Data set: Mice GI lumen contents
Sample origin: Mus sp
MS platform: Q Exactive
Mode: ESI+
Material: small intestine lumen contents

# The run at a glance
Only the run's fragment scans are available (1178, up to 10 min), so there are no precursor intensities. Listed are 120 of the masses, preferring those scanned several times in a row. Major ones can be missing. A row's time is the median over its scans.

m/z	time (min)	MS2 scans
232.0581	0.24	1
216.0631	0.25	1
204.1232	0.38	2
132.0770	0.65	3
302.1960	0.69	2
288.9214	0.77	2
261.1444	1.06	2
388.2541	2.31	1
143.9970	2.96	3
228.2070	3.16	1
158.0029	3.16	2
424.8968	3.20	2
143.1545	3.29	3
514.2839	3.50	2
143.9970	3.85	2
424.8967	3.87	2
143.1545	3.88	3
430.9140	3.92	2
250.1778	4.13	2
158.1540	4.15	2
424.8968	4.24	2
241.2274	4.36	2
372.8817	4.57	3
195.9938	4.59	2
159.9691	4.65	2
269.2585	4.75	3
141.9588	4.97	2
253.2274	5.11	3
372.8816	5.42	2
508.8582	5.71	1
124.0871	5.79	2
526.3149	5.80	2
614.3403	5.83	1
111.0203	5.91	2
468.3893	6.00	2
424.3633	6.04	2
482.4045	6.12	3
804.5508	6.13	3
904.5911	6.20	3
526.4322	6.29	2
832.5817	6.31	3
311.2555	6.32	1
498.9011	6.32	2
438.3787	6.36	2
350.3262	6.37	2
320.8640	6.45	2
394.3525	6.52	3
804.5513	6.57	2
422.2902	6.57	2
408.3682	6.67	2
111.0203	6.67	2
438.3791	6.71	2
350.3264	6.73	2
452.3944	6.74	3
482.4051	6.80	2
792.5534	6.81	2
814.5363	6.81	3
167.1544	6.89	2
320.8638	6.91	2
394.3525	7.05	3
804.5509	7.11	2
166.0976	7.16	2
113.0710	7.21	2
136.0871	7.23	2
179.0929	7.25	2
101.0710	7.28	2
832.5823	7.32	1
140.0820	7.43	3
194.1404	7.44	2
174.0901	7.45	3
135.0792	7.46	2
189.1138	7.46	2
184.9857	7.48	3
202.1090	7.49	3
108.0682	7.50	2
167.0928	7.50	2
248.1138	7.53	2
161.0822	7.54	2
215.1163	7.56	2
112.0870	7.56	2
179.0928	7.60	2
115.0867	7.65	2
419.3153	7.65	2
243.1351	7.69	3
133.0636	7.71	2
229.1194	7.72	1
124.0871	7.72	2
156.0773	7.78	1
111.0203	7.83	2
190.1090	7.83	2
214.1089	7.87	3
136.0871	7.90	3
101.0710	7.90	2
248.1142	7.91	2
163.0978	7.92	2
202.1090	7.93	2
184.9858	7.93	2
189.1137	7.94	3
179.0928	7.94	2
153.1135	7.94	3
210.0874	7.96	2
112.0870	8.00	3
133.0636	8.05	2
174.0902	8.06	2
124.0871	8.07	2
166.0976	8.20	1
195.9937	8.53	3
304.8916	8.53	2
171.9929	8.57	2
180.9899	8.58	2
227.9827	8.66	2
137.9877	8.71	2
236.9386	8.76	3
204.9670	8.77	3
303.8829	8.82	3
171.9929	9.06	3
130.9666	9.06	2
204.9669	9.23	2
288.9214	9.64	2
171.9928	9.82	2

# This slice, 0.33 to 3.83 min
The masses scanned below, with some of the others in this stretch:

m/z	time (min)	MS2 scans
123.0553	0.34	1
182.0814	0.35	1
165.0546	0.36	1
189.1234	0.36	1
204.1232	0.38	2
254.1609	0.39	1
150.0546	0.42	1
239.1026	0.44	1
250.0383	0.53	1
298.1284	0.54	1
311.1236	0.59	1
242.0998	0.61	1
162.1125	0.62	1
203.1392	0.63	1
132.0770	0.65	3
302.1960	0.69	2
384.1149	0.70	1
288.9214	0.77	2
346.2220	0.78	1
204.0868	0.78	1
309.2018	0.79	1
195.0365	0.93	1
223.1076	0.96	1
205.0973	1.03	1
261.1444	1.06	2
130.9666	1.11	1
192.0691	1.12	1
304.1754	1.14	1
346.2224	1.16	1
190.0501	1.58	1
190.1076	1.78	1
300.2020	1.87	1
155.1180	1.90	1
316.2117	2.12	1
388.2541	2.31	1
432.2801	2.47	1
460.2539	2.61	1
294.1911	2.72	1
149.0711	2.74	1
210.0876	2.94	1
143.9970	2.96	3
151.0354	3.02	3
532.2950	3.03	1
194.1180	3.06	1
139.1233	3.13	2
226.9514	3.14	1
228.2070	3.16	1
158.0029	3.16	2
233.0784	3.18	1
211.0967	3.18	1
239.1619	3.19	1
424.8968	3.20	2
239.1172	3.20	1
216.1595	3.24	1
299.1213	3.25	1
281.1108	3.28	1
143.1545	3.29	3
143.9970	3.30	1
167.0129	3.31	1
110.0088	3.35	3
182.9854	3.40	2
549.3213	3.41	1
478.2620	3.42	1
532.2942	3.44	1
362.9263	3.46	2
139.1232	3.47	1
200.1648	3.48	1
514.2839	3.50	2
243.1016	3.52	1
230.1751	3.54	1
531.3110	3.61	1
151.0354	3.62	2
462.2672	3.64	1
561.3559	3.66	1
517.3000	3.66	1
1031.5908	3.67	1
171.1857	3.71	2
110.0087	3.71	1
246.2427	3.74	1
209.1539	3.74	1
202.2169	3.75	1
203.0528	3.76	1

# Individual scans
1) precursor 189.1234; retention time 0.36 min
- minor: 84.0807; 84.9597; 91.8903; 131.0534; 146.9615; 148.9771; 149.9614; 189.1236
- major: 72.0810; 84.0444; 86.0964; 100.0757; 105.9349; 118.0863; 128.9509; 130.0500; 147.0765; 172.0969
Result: C8H17N2O3+; most likely C8H16N2O3 as [M+H]+. No structure assigned. Confidence 0.80.
Peaks: 189.1236 C8H17N2O3+ precursor; 172.0969 C8H14NO3+ (NH3 lost); 147.0765 C5H11N2O3+ (C3H6 lost); 130.0500 C5H8NO3+ (C3H9N lost); 118.0863 C5H12NO2+ (C3H5NO lost); 100.0757 C5H10NO+ (C3H7NO2 lost); 86.0964 C5H12N+ (C3H5NO3 lost); 84.0807 C5H10N+ (C3H7NO3 lost); 84.0444 C4H6NO+ (C4H11NO2 lost); 72.0810 C4H10N+ (C4H7NO3 lost)

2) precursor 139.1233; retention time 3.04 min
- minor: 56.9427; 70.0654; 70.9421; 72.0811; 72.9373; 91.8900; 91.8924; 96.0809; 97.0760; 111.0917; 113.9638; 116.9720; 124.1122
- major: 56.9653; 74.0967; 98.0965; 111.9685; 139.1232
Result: Ion formula probably C8H15N2+. The call may need more than this one scan.

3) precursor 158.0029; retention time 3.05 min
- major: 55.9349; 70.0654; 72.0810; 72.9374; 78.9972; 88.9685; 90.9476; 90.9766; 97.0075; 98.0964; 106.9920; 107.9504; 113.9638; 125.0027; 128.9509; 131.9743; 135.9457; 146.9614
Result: No formula scored well. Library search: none.

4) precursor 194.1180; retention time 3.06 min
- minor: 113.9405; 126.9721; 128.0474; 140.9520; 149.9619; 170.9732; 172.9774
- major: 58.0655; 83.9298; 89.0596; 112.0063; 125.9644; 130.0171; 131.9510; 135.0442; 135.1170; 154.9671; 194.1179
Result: Ion formula probably C11H16NO2+.

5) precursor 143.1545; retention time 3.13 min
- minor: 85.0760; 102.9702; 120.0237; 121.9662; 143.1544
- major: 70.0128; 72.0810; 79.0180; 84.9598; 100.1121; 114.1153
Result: C8H19N2+; most likely C8H18N2 as [M+H]+. No structure assigned. Much of the strong signal is not assigned to this ion.

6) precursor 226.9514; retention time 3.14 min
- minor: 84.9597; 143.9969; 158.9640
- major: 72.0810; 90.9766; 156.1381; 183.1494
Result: Likely salt cluster ion. Confidence 0.80.

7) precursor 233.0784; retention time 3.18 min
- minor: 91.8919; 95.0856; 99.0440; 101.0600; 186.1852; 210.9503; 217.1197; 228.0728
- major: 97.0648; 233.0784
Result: Ion formula probably C11H14NaO4+. This scan alone may not settle the call. Confidence 0.69.
Peaks: 233.0784 C11H14NaO4+ precursor; 101.0600 C5H9O2+ (C6H5NaO2 lost); 99.0440 C5H7O2+ (C6H7NaO2 lost); 97.0648 C6H9O+ (C5H5NaO3 lost); 95.0856 C7H11+ (C4H3NaO4 lost)

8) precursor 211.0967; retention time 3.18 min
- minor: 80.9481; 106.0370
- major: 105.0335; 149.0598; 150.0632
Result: Tentatively 2-(2-Hydroxyethoxy)ethyl benzoate, O=C(OCCOCCO)c1ccccc1 (C11H14O4, [M+H]+). This scan alone may not settle the call. Confidence 0.57.
Candidates for C11H14O4 [M+H]+, with the chance of each: 2-(2-Hydroxyethoxy)ethyl benzoate, O=C(OCCOCCO)c1ccccc1, p=57%; something else, p=43%
Peaks: 149.0598 C9H9O2+ (C2H6O2 lost); 105.0335 C7H5O+ (C4H10O3 lost)

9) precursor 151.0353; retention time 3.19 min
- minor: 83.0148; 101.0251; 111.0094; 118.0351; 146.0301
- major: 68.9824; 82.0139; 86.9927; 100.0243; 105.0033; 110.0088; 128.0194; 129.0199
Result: Likely magnesium adduct ion: MgC5H7N2O2+. Confidence 0.79.

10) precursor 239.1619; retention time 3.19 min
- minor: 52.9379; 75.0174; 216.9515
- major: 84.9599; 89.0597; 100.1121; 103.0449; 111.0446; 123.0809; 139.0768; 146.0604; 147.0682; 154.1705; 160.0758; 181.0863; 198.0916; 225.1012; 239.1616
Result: Low-mass fragments fit 100.1121 C6H14N+, 89.0597 C4H9O2+. Commonly read as 89.0597 (polyethylene glycol unit), though other structures fit. No formula scored well. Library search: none.

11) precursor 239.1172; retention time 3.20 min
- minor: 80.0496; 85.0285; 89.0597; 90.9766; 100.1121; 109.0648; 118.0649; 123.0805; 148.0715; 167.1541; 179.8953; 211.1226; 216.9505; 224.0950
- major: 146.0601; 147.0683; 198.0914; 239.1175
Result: The ion is C15H15N2O+. This scan alone may not settle the call. Confidence 0.91.
Peaks: 239.1175 C15H15N2O+ precursor; 224.0950 C14H12N2O+•; 211.1226 C14H15N2+ (CO lost); 198.0914 C13H12NO+ (C2H3N lost); 147.0683 C9H9NO+•; 146.0601 C9H8NO+ (C6H7N lost); 123.0805 C8H11O+ (C7H4N2 lost); 118.0649 C8H8N+ (C7H7NO lost); 109.0648 C7H9O+ (C8H6N2 lost); 80.0496 C5H6N+ (C10H9NO lost)

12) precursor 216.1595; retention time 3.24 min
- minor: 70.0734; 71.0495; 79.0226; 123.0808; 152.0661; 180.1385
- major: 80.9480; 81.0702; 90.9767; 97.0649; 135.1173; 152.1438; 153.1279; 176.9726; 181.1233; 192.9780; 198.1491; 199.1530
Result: The ion is C11H22NO3+. Confidence 1.00.
Peaks: 198.1491 C11H20NO2+ (H2O lost); 181.1233 C11H17O2+ (H2O + NH3 lost); 180.1385 C11H18NO+ (2 H2O lost); 153.1279 C10H17O+ (CH5NO2 lost); 152.1438 C10H18N+ (CH2O2 + H2O lost); 135.1173 C10H15+; 123.0808 C8H11O+; 97.0649 C6H9O+ (C5H13NO2 lost); 81.0702 C6H9+ (C5H13NO3 lost); 71.0495 C4H7O+ (C7H15NO2 lost)

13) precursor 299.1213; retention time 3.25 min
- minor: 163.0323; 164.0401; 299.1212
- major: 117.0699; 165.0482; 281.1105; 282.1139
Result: Tentatively Cc1ccc2nc(SCC(C)(O)c3ccccc3)[nH]c2c1 (C17H18N2OS, [M+H]+). Confidence 0.62. Likely class: Benzimidazoles.
Candidates for C17H18N2OS [M+H]+, with the chance of each: Cc1ccc2nc(SCC(C)(O)c3ccccc3)[nH]c2c1, p=62%; something else, p=38%
Peaks: 299.1212 C17H19N2OS+ precursor; 281.1105 C17H17N2S+ (H2O lost); 165.0482 C8H9N2S+ (C9H10O lost); 163.0323 C8H7N2S+ (C9H12O lost); 117.0699 C9H9+ (C8H10N2OS lost)

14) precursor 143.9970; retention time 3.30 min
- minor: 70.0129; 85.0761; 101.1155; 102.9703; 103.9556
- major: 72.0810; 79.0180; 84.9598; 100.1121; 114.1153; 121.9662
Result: Likely inorganic or metal-containing ion. This scan alone may not settle the call. Confidence 0.78.

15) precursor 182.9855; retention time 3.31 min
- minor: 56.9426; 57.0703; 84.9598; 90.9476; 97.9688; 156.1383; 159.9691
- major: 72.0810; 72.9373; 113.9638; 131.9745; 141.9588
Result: Likely iron adduct ion: FeC5H7N2O2+. Confidence 0.82.

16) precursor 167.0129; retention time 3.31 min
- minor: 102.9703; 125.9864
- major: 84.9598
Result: Likely inorganic or metal-containing ion. Confidence 0.80.

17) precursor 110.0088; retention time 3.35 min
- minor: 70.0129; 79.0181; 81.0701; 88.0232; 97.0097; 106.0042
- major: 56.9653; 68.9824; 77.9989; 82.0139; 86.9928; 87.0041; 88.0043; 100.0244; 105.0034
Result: Likely magnesium adduct ion: MgC3H4NO2+. Confidence 0.96.

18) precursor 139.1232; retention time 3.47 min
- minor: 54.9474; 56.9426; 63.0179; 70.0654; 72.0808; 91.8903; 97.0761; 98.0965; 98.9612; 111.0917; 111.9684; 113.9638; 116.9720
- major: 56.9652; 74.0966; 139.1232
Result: Ion formula probably C8H15N2+. The call may need more than this one scan.

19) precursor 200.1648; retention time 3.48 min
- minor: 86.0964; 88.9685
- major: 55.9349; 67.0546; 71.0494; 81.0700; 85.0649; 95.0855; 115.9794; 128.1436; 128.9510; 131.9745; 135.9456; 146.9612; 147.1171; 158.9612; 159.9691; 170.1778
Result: Ion formula probably C11H22NO2+. This scan alone may not settle the call. Confidence 0.86.
Peaks: 147.1171 C11H15+ (2 H2O + NH3 lost); 95.0855 C7H11+ (C4H11NO2 lost); 85.0649 C5H9O+ (C6H13NO lost); 81.0700 C6H9+ (C5H13NO2 lost); 71.0494 C4H7O+ (C7H15NO lost); 67.0546 C5H7+ (C6H15NO2 lost)

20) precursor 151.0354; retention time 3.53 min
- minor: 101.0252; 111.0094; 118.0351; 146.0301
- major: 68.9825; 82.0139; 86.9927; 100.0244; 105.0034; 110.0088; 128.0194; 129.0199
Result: Likely magnesium adduct ion: MgC5H7N2O2+. Confidence 0.79.

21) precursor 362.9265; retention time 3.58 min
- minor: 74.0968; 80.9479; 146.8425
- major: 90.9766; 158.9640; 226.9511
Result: Likely salt cluster ion. Confidence 0.94.

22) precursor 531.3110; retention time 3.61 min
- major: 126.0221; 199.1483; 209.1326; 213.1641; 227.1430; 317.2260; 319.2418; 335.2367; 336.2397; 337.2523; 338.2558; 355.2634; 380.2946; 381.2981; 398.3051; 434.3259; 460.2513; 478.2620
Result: Ion formula probably C26H47N2O7S+. This scan alone may not settle the call. Confidence 0.75.
Peaks: 478.2620 C26H40NO5S+ (2 H2O + NH3 lost); 460.2513 C26H38NO4S+; 434.3259 C26H44NO4+ (H3NO3S lost); 355.2634 C24H35O2+; 227.1430 C16H19O+; 213.1641 C16H21+; 199.1483 C15H19+; 126.0221 C2H8NO3S+

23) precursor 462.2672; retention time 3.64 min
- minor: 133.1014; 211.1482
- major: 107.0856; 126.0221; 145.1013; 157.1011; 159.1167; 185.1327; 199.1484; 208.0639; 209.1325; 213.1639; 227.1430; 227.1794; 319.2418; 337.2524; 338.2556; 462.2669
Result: Ion formula probably C26H40NO4S+. Possibly formed in the source. Confidence 0.64.
Peaks: 462.2669 C26H40NO4S+ precursor; 337.2524 C24H33O+ (C2H7NO3S lost); 319.2418 C24H31+; 227.1794 C17H23+; 227.1430 C16H19O+; 213.1639 C16H21+; 211.1482 C16H19+; 209.1325 C16H17+; 208.0639 C7H14NO4S+; 199.1484 C15H19+; 185.1327 C14H17+; 159.1167 C12H15+; 157.1011 C12H13+; 145.1013 C11H13+; 133.1014 C10H13+; 126.0221 C2H8NO3S+; 107.0856 C8H11+

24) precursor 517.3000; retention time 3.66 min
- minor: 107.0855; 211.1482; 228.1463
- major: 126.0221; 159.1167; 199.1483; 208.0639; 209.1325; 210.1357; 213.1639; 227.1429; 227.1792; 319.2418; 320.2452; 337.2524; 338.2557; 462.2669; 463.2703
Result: Likely Taurocholic acid, CC(CCC(=O)NCCS(=O)(=O)O)C1CCC2C3C(O)CC4CC(O)CCC4(C)C3CC(O)C12C or a close isomer (C26H45NO7S, [M+H]+). What was isolated is the M+1 isotope of that ion. Confidence 0.75.

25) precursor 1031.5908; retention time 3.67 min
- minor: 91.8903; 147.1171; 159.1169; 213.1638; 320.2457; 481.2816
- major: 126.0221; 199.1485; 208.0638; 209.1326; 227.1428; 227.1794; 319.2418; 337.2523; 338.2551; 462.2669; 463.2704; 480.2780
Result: The ion is C52H91N2O14S2+. Confidence 1.00.
Peaks: 480.2780 C26H42NO5S+; 462.2669 C26H40NO4S+; 227.1794 C17H23+; 227.1428 C16H19O+; 213.1638 C16H21+; 208.0638 C7H14NO4S+; 199.1485 C15H19+; 159.1169 C12H15+; 147.1171 C11H15+; 126.0221 C2H8NO3S+

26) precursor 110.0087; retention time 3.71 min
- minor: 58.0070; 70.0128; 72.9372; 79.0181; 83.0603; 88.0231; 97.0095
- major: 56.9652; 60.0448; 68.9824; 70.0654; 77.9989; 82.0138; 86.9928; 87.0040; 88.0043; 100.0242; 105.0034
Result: Likely magnesium adduct ion: MgC3H4NO2+. Confidence 0.96.

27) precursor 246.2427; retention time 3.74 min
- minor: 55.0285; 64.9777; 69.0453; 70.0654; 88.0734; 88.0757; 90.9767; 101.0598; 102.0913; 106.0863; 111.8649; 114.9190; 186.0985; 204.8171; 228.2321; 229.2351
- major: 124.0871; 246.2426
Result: The ion is C14H32NO2+. Confidence 0.98. Likely class: Fatty Acyls. This scan alone may not settle the call.
Peaks: 246.2426 C14H32NO2+ precursor; 228.2321 C14H30NO+ (H2O lost); 101.0598 C5H9O2+

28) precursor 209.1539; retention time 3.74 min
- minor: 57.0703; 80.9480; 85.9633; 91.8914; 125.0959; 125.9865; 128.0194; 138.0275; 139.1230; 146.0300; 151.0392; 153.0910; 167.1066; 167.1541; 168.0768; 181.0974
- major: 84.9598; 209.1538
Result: The ion is C13H21O2+. This scan alone may not settle the call.

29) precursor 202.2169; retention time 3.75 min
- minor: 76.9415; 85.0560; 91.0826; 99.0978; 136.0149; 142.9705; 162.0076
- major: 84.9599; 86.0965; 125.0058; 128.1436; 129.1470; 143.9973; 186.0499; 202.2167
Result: The ion is C12H28NO+. This scan alone may not settle the call.

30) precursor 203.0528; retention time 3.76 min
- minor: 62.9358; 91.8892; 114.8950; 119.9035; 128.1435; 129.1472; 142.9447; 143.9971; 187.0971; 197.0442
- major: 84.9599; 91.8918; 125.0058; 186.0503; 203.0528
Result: Tentatively Diphenylsulfoxide, [O-][S+](c1ccccc1)c1ccccc1 (C12H10OS, [M+H]+).

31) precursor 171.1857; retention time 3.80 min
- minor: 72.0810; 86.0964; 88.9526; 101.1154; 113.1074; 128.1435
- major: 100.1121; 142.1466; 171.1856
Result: C10H23N2+; most likely C10H22N2 as [M+H]+. No structure assigned. Confidence 0.89.
Candidates for C10H22N2 [M+H]+, with the chance of each: N,N,N',N'-tetraethylethene-1,2-diamine, CCN(C=CN(CC)CC)CC, p=17%; something else, p=83%
Peaks: 171.1856 C10H23N2+ precursor; 128.1435 C8H18N+ (C2H5N lost); 113.1074 C6H13N2+ (C4H10 lost); 100.1121 C6H14N+ (C4H9N lost); 86.0964 C5H12N+ (C5H11N lost); 72.0810 C4H10N+ (C6H13N lost)

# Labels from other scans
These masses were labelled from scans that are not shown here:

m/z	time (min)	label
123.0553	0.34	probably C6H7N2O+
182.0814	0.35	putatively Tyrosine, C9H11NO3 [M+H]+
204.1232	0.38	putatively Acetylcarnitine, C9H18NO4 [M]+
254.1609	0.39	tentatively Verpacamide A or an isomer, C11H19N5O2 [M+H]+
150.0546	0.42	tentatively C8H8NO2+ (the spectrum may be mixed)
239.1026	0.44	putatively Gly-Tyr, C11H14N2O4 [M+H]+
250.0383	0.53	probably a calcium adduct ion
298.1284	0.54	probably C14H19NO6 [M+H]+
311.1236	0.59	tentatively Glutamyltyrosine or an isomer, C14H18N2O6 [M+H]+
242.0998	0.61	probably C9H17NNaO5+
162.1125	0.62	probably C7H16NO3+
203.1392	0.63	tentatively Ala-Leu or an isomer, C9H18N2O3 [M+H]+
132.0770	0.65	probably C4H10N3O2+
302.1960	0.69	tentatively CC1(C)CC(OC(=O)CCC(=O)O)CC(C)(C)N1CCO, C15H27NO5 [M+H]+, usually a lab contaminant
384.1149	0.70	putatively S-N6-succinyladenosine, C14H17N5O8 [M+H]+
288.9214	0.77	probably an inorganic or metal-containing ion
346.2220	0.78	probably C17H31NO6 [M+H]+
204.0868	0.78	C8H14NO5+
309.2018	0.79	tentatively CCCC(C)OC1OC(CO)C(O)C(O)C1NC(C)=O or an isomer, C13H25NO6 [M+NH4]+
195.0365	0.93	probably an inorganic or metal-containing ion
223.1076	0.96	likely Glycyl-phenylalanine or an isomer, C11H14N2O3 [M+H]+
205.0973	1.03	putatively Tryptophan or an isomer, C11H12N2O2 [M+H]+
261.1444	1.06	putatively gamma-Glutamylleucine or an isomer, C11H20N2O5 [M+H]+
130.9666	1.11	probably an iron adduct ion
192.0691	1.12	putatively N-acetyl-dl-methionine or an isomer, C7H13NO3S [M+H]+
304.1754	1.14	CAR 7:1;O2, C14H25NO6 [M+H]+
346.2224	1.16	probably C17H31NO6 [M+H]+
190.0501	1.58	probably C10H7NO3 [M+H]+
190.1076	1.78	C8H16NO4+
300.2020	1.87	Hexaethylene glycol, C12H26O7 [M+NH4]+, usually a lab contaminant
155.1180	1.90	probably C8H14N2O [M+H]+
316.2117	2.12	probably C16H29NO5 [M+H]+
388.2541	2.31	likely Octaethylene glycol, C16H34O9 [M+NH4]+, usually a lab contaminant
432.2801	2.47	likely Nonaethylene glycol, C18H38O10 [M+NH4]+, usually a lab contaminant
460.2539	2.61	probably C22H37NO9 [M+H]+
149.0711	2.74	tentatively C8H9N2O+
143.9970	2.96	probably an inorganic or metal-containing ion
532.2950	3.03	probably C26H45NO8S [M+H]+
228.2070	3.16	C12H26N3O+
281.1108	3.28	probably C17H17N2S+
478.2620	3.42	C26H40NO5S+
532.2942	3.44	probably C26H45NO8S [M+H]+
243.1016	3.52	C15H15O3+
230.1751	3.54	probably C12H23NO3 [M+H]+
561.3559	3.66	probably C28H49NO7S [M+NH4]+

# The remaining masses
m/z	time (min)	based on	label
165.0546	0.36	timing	probably [M+H-NH3]+ of the molecule that gives 182.0814 (putatively Tyrosine)
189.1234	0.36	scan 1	probably C8H16N2O3 [M+H]+
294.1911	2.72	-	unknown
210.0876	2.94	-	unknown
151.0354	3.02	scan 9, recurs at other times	probably a magnesium adduct ion (perhaps background, or a peak's tail)
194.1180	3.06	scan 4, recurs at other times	tentatively C11H16NO2+ (perhaps background, or a peak's tail)
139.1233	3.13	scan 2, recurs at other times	tentatively C8H15N2+ (perhaps background, or a peak's tail)
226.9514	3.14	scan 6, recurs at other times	probably a salt cluster ion (perhaps background, or a peak's tail)
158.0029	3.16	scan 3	unknown
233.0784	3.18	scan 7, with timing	probably [M+Na]+ of the molecule that gives 211.0967 (tentatively 2-(2-Hydroxyethoxy)ethyl benzoate), usually a lab contaminant
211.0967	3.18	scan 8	tentatively 2-(2-Hydroxyethoxy)ethyl benzoate, C11H14O4 [M+H]+, usually a lab contaminant
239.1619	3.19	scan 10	unknown
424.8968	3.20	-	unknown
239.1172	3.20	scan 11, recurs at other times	probably C15H15N2O+ (perhaps background, or a peak's tail)
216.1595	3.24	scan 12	C11H22NO3+
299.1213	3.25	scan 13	tentatively Cc1ccc2nc(SCC(C)(O)c3ccccc3)[nH]c2c1, C17H18N2OS [M+H]+
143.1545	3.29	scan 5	probably C8H18N2 [M+H]+ (the spectrum may be mixed)
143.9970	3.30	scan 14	probably an inorganic or metal-containing ion
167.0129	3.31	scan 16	probably an inorganic or metal-containing ion
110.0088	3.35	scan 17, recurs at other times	probably a magnesium adduct ion (perhaps background, or a peak's tail)
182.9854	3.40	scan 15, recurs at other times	probably an iron adduct ion (perhaps background, or a peak's tail)
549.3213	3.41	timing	probably [M+NH4]+ of the molecule that gives 532.2942 (C26H45NO8S)
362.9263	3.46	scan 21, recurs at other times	probably a salt cluster ion (perhaps background, or a peak's tail)
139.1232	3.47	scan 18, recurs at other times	tentatively C8H15N2+ (perhaps background, or a peak's tail)
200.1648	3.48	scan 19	tentatively C11H22NO2+
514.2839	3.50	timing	probably [M+H-H2O]+ of the molecule that gives 532.2942 (C26H45NO8S)
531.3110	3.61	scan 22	tentatively C26H47N2O7S+
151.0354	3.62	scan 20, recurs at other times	probably a magnesium adduct ion (perhaps background, or a peak's tail)
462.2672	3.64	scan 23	tentatively C26H40NO4S+
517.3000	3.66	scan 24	perhaps an isotope peak of C26H46NO7S+
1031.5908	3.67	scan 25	C52H91N2O14S2+
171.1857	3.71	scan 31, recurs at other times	probably C10H22N2 [M+H]+ (perhaps background, or a peak's tail)
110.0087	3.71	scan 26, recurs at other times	probably a magnesium adduct ion (perhaps background, or a peak's tail)
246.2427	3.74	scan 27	probably C14H32NO2+
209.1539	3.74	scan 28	probably C13H21O2+
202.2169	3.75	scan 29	probably C12H28NO+
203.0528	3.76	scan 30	tentatively Diphenylsulfoxide, C12H10OS [M+H]+, usually a lab contaminant

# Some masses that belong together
- At 0.35 min, 2 masses probably come from one molecule, putatively Tyrosine (C9H11NO3): 182.0814 [M+H]+ and 165.0546 [M+H-NH3]+.
- At 3.18 min, 2 masses probably come from one molecule, tentatively 2-(2-Hydroxyethoxy)ethyl benzoate (C11H14O4), usually a lab contaminant: 211.0967 [M+H]+ and 233.0784 [M+Na]+.
- At 3.44 min, 3 masses probably come from one molecule, C26H45NO8S: 532.2942 [M+H]+, 549.3213 [M+NH4]+ and 514.2839 [M+H-H2O]+.